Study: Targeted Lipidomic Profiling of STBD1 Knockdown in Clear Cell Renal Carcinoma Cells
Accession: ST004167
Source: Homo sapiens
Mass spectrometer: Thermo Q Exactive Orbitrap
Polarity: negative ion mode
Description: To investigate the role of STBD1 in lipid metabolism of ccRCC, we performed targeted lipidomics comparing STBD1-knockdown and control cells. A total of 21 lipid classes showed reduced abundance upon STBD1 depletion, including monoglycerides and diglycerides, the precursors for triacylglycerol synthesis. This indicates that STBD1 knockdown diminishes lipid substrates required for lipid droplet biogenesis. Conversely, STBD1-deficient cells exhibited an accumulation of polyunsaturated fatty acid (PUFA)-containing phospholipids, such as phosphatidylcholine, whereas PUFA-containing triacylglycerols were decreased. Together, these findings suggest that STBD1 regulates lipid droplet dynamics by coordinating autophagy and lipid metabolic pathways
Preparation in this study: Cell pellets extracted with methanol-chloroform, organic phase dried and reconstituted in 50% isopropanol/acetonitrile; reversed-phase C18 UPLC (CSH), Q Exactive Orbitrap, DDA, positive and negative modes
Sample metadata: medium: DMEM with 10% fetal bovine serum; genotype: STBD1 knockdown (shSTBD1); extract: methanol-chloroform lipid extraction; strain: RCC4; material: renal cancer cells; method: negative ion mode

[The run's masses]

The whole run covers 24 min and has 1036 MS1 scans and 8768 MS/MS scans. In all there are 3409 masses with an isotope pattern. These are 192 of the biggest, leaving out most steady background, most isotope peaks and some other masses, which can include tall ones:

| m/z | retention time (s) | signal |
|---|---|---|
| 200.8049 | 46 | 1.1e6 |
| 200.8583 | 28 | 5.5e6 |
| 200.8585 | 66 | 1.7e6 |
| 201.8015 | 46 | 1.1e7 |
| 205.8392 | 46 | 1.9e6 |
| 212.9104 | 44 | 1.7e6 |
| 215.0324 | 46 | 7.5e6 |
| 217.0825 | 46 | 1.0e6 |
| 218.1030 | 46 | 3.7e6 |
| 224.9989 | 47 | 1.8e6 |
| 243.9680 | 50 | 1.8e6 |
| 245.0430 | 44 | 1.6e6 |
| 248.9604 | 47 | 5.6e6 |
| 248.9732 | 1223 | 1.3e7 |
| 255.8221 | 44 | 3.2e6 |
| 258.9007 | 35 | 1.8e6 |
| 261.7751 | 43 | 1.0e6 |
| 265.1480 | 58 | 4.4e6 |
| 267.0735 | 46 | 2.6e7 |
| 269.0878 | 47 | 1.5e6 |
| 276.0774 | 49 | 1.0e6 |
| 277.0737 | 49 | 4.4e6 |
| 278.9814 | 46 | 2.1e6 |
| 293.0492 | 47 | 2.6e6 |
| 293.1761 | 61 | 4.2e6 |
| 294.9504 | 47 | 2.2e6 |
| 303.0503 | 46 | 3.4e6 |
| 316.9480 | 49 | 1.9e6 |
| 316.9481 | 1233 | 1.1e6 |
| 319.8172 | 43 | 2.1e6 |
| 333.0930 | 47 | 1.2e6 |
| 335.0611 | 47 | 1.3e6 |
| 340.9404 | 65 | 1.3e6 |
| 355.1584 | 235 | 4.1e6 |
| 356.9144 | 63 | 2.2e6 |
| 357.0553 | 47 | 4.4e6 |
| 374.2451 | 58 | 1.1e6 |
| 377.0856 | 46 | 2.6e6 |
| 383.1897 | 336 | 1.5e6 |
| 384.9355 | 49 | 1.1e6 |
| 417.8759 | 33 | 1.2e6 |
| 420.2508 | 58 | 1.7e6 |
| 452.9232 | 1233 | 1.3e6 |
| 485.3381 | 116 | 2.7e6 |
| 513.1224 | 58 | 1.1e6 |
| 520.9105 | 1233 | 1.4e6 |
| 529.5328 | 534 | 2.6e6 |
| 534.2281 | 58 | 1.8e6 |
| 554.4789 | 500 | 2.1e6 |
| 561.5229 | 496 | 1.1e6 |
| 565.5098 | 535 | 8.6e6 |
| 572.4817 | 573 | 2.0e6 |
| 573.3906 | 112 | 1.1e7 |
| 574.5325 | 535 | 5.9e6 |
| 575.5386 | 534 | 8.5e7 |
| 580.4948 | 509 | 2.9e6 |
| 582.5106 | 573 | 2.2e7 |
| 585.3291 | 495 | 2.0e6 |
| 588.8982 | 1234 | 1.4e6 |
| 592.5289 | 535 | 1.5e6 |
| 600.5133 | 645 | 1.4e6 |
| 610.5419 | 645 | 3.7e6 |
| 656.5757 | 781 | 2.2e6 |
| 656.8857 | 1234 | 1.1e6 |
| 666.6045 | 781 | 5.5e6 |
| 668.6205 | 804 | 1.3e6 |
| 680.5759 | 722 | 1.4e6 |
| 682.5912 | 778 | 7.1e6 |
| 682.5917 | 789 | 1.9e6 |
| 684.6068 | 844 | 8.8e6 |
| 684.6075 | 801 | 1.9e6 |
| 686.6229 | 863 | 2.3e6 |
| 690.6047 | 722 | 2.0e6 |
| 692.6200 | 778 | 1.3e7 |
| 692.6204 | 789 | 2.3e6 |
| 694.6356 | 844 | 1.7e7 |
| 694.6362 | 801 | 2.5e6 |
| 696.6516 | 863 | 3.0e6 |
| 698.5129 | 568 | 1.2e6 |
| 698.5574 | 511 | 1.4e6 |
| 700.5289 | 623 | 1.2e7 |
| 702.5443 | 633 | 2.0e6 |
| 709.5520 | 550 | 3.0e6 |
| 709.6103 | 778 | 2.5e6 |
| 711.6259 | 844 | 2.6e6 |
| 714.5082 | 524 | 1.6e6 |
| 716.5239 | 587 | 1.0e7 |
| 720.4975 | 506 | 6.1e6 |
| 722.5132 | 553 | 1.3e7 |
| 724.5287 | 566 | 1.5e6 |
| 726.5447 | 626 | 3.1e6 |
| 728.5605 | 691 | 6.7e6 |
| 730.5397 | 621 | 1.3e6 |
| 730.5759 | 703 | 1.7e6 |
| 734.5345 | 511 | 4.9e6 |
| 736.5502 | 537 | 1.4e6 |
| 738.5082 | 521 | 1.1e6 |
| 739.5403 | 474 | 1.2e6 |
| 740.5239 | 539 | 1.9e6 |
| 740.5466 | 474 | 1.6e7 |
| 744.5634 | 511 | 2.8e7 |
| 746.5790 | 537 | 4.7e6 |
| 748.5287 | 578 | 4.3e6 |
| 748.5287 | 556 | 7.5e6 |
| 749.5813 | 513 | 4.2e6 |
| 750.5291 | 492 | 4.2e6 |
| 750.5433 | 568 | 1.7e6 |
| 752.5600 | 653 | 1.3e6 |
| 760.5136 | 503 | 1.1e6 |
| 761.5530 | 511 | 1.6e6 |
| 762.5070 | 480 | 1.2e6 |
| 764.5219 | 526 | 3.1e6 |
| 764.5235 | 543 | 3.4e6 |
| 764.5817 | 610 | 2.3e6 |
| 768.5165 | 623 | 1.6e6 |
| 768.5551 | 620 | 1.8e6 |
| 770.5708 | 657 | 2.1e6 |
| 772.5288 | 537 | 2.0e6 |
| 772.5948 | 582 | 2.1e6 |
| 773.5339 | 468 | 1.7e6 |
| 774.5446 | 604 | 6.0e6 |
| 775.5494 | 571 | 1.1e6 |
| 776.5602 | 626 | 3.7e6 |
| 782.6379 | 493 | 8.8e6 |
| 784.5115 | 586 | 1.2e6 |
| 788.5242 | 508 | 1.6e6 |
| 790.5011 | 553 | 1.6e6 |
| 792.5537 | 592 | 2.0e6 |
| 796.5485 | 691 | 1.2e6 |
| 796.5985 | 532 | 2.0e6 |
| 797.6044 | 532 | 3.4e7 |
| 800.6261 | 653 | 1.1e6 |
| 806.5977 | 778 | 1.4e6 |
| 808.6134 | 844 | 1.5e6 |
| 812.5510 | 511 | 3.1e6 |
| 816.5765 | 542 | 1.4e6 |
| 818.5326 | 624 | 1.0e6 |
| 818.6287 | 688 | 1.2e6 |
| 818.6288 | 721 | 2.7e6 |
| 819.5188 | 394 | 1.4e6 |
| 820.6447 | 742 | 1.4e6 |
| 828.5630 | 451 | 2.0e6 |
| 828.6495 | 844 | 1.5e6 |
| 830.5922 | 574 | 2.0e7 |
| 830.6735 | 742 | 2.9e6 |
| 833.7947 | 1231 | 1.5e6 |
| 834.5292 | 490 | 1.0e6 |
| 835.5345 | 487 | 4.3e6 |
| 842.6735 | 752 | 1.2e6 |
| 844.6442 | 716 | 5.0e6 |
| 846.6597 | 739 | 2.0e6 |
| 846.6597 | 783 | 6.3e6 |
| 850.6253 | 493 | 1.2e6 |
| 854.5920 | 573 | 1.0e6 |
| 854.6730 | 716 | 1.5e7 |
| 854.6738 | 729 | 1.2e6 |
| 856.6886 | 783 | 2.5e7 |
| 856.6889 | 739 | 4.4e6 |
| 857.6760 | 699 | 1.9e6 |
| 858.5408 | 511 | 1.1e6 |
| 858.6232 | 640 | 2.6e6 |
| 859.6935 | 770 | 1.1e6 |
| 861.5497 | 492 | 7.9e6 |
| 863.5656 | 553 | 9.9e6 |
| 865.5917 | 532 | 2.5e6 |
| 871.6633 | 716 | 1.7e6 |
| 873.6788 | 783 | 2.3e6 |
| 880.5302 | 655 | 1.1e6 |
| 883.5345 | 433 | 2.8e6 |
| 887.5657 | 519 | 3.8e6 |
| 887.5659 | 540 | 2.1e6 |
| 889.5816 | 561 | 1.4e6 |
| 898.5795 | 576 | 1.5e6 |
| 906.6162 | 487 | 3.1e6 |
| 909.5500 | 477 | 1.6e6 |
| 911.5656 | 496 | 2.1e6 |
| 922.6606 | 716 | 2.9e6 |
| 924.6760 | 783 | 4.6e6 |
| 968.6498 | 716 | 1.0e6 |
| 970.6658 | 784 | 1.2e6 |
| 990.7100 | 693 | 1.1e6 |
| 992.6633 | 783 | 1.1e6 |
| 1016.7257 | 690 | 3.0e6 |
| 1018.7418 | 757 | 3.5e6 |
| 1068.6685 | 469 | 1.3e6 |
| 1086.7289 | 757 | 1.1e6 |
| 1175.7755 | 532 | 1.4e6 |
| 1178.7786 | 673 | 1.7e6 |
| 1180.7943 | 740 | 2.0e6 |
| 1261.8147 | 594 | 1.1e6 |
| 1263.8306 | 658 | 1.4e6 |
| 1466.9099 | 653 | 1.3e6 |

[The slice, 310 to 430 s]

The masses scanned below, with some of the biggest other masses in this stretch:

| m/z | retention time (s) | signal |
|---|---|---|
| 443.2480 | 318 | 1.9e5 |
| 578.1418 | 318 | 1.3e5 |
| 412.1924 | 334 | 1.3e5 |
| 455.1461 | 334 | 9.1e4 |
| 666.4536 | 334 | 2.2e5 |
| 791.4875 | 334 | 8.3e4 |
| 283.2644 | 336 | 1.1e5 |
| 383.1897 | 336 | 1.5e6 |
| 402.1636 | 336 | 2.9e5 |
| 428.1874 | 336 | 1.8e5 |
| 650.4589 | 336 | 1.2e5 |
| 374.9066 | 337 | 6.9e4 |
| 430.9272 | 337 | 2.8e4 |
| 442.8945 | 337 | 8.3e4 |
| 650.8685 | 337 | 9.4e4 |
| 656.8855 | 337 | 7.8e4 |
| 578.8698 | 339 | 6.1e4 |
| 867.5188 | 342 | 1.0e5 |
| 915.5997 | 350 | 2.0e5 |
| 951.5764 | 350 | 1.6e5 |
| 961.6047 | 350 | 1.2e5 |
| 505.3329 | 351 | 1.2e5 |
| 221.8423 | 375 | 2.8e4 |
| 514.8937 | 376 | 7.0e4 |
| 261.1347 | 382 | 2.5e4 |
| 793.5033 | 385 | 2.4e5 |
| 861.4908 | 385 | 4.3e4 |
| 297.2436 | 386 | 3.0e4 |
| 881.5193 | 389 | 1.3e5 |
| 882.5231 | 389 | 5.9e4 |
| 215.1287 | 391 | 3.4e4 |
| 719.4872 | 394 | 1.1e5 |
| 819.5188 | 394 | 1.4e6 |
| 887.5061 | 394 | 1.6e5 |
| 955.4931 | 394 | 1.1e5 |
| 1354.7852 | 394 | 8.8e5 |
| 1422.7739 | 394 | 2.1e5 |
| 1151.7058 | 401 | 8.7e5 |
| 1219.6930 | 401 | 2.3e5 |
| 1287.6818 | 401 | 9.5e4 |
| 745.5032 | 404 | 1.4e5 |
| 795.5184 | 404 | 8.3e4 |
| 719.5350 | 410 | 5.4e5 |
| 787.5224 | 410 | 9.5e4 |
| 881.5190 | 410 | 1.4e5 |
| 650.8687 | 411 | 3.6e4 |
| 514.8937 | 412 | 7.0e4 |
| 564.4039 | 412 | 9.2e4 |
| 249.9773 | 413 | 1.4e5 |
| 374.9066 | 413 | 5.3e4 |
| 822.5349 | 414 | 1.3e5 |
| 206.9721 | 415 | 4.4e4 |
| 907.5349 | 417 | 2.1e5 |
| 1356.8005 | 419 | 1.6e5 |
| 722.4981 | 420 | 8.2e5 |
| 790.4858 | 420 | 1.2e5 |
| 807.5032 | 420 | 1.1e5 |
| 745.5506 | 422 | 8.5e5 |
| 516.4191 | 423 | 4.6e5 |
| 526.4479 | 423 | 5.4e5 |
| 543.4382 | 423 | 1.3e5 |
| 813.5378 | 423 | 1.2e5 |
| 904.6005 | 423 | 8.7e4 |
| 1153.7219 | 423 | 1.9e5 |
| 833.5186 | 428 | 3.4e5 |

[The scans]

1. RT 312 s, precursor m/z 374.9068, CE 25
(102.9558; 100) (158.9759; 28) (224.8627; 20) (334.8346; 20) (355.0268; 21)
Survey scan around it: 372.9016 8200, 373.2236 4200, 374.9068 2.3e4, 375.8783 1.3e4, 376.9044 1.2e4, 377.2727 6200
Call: Likely inorganic or metal-containing ion.

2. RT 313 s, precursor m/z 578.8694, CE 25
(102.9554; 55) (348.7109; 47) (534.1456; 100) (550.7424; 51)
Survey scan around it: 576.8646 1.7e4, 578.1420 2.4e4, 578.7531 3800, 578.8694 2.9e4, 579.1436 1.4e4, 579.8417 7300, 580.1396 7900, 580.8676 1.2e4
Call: Likely inorganic or metal-containing ion.

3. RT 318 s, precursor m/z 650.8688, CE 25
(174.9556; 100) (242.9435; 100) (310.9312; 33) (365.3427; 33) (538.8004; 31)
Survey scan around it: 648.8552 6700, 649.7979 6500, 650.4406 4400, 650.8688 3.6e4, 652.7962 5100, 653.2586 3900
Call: Likely inorganic or metal-containing ion.

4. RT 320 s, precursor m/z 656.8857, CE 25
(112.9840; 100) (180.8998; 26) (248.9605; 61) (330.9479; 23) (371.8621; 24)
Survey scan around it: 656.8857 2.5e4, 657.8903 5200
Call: Likely inorganic or metal-containing ion.

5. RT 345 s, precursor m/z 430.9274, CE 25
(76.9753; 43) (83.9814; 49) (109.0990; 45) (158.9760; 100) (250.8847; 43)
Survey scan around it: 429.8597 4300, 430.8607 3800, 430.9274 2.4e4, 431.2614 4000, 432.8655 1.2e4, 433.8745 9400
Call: Likely inorganic or metal-containing ion.

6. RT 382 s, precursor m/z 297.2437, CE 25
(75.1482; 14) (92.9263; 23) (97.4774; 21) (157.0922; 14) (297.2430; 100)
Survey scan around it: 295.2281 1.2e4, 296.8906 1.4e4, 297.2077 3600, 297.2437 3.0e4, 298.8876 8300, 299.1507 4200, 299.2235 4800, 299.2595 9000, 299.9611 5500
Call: Composition C18H33O3-; not identified further. A better scan would help confirm this.

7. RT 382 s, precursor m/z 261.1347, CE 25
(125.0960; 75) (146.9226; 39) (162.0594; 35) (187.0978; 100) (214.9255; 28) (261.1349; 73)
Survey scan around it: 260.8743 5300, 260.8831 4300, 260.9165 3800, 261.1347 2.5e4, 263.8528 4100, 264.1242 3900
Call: Tentative composition C12H21O6-.

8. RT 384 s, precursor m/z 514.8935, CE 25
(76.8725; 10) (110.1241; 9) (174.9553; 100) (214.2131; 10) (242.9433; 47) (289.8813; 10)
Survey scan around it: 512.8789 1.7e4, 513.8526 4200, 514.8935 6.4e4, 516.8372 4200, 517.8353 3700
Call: Likely inorganic or metal-containing ion.

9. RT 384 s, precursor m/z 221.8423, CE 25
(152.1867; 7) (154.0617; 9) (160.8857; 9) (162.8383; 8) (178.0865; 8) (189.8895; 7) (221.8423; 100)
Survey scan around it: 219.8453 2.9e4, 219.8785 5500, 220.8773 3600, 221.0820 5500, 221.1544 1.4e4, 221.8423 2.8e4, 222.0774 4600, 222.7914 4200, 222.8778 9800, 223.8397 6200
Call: Likely inorganic or metal-containing ion. A better scan would help confirm this.

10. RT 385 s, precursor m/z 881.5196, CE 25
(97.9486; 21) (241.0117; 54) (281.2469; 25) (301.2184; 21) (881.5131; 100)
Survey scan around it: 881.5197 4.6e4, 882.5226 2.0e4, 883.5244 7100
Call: Lipid PI 38:6 (C47H79O13P, [M-H]-); chains and positions are not fixed.

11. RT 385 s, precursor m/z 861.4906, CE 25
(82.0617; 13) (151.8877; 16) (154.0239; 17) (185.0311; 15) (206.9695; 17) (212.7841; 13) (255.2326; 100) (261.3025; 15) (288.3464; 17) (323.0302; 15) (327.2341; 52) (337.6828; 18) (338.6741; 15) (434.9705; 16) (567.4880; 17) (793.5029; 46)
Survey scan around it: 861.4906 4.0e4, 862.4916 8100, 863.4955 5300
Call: Tentative composition C45H75NaO12P-.
Annotated peaks:
- 185.0311 C4H9O8-
- 206.9695 C5H4O7P-
- 255.2326 C16H31O2-
- 323.0302 C12H13NaO7P-
- 567.4880 C33H69NaO3P-
- 793.5029 C44H74O10P-

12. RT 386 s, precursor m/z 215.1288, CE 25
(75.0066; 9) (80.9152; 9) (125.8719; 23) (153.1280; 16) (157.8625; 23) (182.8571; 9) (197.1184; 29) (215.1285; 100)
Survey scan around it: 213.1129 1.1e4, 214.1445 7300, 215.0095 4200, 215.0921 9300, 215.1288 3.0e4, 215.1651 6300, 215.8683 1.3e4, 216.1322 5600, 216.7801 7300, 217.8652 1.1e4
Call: Likely formula C11H20O4 ([M-H]-, ion C11H19O4-).

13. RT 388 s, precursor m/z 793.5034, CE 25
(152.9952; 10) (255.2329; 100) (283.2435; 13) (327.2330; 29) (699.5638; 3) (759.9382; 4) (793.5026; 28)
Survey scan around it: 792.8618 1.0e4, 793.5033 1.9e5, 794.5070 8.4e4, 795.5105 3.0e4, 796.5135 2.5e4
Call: Lipid: PG 16:0_22:6 (C44H75O10P, [M-H]-).
Annotated peaks:
- 152.9952 C3H6O5P-
- 255.2329 C16H31O2-
- 283.2435 C21H31-
- 327.2330 C22H31O2-
- 793.5026 C44H74O10P- precursor

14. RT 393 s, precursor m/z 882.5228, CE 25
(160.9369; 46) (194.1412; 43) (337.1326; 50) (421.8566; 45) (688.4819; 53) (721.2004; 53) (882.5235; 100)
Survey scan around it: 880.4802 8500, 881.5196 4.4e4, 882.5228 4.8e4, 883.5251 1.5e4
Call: Composition C47H78O13P-; not identified further. The selected precursor is its M+1 isotope peak.

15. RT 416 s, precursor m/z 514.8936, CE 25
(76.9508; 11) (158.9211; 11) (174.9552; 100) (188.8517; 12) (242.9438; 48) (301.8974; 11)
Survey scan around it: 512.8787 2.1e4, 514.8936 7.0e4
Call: Likely inorganic or metal-containing ion. A better scan would help confirm this.

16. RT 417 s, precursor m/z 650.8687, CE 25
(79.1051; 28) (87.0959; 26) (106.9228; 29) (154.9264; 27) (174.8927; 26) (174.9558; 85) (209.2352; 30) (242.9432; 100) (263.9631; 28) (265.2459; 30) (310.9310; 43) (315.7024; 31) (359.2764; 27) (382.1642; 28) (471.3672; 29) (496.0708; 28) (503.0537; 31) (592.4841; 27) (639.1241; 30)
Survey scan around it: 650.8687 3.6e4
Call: Likely inorganic or metal-containing ion. A better scan would help confirm this.

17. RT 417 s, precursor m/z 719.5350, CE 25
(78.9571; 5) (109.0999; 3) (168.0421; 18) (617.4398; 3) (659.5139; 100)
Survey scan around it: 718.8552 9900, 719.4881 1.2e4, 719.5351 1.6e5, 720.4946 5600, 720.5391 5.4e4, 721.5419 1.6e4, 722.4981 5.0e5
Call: Lipid: SM 32:1;O2 (C37H75N2O6P, [M+HCOO]-).
Annotated peaks:
- 168.0421 C4H11NO4P-
- 659.5139 C36H72N2O6P-

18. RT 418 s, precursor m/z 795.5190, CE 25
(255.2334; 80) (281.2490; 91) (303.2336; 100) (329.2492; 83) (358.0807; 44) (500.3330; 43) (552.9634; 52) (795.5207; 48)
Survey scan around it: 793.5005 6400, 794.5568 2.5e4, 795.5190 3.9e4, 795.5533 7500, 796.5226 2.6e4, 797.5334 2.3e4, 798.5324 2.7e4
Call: Tentative composition C44H76O10P-.
Annotated peaks:
- 255.2334 C16H31O2-
- 281.2490 C18H33O2-
- 303.2336 C20H31O2-
- 329.2492 C22H33O2-
- 795.5207 C44H76O10P- precursor

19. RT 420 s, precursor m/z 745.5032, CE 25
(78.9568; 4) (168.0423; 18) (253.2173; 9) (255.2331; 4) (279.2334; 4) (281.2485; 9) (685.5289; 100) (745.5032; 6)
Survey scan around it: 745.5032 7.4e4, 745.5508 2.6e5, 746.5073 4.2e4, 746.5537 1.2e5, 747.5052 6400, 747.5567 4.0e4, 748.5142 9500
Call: Composition C40H74O10P-; not identified further. The spectrum may be mixed.

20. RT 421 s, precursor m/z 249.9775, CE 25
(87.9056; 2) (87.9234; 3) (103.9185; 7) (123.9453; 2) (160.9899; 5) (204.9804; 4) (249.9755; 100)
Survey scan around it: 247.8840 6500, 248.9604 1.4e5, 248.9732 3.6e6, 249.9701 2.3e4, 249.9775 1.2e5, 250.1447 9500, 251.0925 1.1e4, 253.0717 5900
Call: Likely inorganic or metal-containing ion.

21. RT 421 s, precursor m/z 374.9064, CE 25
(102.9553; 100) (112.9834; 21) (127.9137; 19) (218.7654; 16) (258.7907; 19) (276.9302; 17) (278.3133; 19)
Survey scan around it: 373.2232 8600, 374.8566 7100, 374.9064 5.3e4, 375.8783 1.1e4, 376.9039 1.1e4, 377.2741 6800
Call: Likely inorganic or metal-containing ion.

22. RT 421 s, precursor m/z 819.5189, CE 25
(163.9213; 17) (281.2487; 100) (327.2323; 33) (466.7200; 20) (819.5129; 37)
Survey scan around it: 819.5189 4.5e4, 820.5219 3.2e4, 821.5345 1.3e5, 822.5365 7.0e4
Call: Tentative composition C46H76O10P-. Class: Glycerophospholipids.
Annotated peaks:
- 281.2487 C18H33O2-
- 327.2323 C22H31O2-
- 819.5129 C46H76O10P- precursor

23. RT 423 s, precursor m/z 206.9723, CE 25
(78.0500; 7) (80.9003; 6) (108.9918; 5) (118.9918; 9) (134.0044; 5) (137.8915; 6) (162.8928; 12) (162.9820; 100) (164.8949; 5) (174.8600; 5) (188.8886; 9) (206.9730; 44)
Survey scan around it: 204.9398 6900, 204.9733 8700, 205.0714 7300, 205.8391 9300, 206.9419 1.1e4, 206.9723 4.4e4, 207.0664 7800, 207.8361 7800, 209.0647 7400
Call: Likely inorganic or metal-containing ion.

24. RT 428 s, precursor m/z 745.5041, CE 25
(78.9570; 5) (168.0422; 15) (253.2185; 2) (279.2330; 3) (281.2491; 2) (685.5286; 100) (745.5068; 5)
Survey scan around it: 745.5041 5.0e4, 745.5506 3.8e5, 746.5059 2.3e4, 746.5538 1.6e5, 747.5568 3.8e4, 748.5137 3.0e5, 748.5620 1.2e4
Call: Composition C40H74O10P-; not identified further. The spectrum may be mixed.

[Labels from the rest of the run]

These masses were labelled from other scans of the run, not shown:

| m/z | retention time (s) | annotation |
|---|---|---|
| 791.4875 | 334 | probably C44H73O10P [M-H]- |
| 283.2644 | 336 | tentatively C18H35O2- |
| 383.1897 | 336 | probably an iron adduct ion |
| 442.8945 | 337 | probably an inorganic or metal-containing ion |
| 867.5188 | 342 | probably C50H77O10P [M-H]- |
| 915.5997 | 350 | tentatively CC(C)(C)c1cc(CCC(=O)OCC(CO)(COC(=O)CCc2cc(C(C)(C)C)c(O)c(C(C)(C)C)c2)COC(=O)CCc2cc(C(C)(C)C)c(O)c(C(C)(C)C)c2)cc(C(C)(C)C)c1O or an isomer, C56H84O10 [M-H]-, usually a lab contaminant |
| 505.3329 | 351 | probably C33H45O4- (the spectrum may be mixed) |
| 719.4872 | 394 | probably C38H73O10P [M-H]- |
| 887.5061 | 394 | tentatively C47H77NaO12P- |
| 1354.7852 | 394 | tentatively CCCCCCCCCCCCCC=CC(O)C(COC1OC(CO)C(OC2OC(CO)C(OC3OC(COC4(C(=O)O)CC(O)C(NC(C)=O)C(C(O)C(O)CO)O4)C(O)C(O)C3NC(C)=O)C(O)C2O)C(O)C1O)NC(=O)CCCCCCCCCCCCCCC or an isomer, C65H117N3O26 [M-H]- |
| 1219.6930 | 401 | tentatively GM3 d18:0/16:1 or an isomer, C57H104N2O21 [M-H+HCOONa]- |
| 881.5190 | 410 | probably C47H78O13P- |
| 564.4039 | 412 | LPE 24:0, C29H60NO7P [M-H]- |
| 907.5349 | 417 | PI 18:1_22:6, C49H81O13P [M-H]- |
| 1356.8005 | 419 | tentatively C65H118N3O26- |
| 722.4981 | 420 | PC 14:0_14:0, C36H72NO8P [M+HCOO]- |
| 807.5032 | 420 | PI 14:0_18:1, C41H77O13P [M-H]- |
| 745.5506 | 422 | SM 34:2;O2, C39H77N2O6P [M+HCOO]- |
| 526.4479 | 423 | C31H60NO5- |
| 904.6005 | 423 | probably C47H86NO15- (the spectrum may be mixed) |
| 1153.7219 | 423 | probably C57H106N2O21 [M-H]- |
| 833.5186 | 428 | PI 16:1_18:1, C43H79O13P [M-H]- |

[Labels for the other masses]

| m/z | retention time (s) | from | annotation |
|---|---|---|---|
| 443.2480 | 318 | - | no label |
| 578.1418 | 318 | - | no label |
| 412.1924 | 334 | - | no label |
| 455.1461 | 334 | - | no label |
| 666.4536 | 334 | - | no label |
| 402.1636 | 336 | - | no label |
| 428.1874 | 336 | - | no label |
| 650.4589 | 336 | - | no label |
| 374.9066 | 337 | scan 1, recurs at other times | probably an inorganic or metal-containing ion (perhaps background, or a peak's tail) |
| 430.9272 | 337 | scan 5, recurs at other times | probably an inorganic or metal-containing ion (perhaps background, or a peak's tail) |
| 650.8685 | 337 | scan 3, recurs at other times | probably an inorganic or metal-containing ion (perhaps background, or a peak's tail) |
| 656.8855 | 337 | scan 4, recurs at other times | probably an inorganic or metal-containing ion (perhaps background, or a peak's tail) |
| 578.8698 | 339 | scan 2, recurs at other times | probably an inorganic or metal-containing ion (perhaps background, or a peak's tail) |
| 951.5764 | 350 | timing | probably [M+Cl]- of the molecule that gives 915.5997 (C56H84O10), usually a lab contaminant |
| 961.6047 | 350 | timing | probably [M+HCOO]- of the molecule that gives 915.5997 (C56H84O10), usually a lab contaminant |
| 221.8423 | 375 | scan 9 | probably an inorganic or metal-containing ion |
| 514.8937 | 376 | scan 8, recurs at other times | probably an inorganic or metal-containing ion (perhaps background, or a peak's tail) |
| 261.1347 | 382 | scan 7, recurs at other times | tentatively C12H21O6- (perhaps background, or a peak's tail) |
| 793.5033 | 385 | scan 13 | PG 16:0_22:6 or its isomer BMP, C44H75O10P [M-H]- |
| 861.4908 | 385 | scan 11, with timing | probably [M-H+HCOONa]- of the molecule that gives 793.5033 (PG 16:0_22:6 or its isomer BMP) |
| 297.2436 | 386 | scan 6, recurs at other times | probably C18H33O3- (perhaps background, or a peak's tail) |
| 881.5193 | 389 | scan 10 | likely PI 38:6, C47H79O13P [M-H]- |
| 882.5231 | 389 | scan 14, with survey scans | probably an isotope peak of 881.5193 |
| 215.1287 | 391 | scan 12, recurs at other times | probably C11H20O4 [M-H]- (perhaps background, or a peak's tail) |
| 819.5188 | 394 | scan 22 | tentatively C46H76O10P- |
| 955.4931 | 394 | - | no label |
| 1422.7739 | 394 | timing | probably [M-H+HCOONa]- of the molecule that gives 1354.7852 (C65H117N3O26) |
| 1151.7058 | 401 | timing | probably [M-H]- of the molecule that gives 1219.6930 (tentatively GM3 d18:0/16:1 or an isomer) |
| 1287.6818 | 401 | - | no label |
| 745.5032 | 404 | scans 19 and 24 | probably C40H74O10P- (the spectrum may be mixed) |
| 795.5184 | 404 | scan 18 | tentatively C44H76O10P- |
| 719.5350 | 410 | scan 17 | SM 32:1;O2, C37H75N2O6P [M+HCOO]- |
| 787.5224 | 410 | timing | probably [M+HCOO+HCOONa]- of the molecule that gives 719.5350 (SM 32:1;O2) |
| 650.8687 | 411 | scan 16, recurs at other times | probably an inorganic or metal-containing ion (perhaps background, or a peak's tail) |
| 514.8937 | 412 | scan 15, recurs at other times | probably an inorganic or metal-containing ion (perhaps background, or a peak's tail) |
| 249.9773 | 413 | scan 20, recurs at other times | probably an inorganic or metal-containing ion (perhaps background, or a peak's tail) |
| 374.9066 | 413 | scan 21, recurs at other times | probably an inorganic or metal-containing ion (perhaps background, or a peak's tail) |
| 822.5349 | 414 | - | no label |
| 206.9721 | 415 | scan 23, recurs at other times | probably an inorganic or metal-containing ion (perhaps background, or a peak's tail) |
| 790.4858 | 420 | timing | probably [M+HCOO+HCOONa]- of the molecule that gives 722.4981 (PC 14:0_14:0) |
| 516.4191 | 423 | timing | probably [M+Cl]- of the molecule that gives 526.4479 (C30H59NO3) |
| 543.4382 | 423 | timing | probably [M+NO3]- of the molecule that gives 526.4479 (C30H59NO3) |
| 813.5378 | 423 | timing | probably [M+HCOO+HCOONa]- of the molecule that gives 745.5506 (SM 34:2;O2) |

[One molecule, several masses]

- At 350 s, 3 masses probably come from one molecule, tentatively CC(C)(C)c1cc(CCC(=O)OCC(CO)(COC(=O)CCc2cc(C(C)(C)C)c(O)c(C(C)(C)C)c2)COC(=O)CCc2cc(C(C)(C)C)c(O)c(C(C)(C)C)c2)cc(C(C)(C)C)c1O or an isomer (C56H84O10), usually a lab contaminant: 915.5997 [M-H]-, 961.6047 [M+HCOO]- and 951.5764 [M+Cl]-.
- At 385 s, 2 masses probably come from one molecule, PG 16:0_22:6 or its isomer BMP (C44H75O10P): 793.5033 [M-H]- and 861.4908 [M-H+HCOONa]-.
- At 394 s, 2 masses probably come from one molecule, tentatively CCCCCCCCCCCCCC=CC(O)C(COC1OC(CO)C(OC2OC(CO)C(OC3OC(COC4(C(=O)O)CC(O)C(NC(C)=O)C(C(O)C(O)CO)O4)C(O)C(O)C3NC(C)=O)C(O)C2O)C(O)C1O)NC(=O)CCCCCCCCCCCCCCC or an isomer (C65H117N3O26): 1354.7852 [M-H]- and 1422.7739 [M-H+HCOONa]-.
- At 401 s, 2 masses probably come from one molecule, tentatively GM3 d18:0/16:1 or an isomer (C57H104N2O21): 1219.6930 [M-H+HCOONa]- and 1151.7058 [M-H]-.
- At 410 s, 2 masses probably come from one molecule, SM 32:1;O2 (C37H75N2O6P): 719.5350 [M+HCOO]- and 787.5224 [M+HCOO+HCOONa]-.
- At 420 s, 2 masses probably come from one molecule, PC 14:0_14:0 (C36H72NO8P): 722.4981 [M+HCOO]- and 790.4858 [M+HCOO+HCOONa]-.
- At 422 s, 2 masses probably come from one molecule, SM 34:2;O2 (C39H77N2O6P): 745.5506 [M+HCOO]- and 813.5378 [M+HCOO+HCOONa]-.
- At 423 s, 3 masses probably come from one molecule, C30H59NO3: 526.4479 [M+HCOO]-, 516.4191 [M+Cl]- and 543.4382 [M+NO3]-.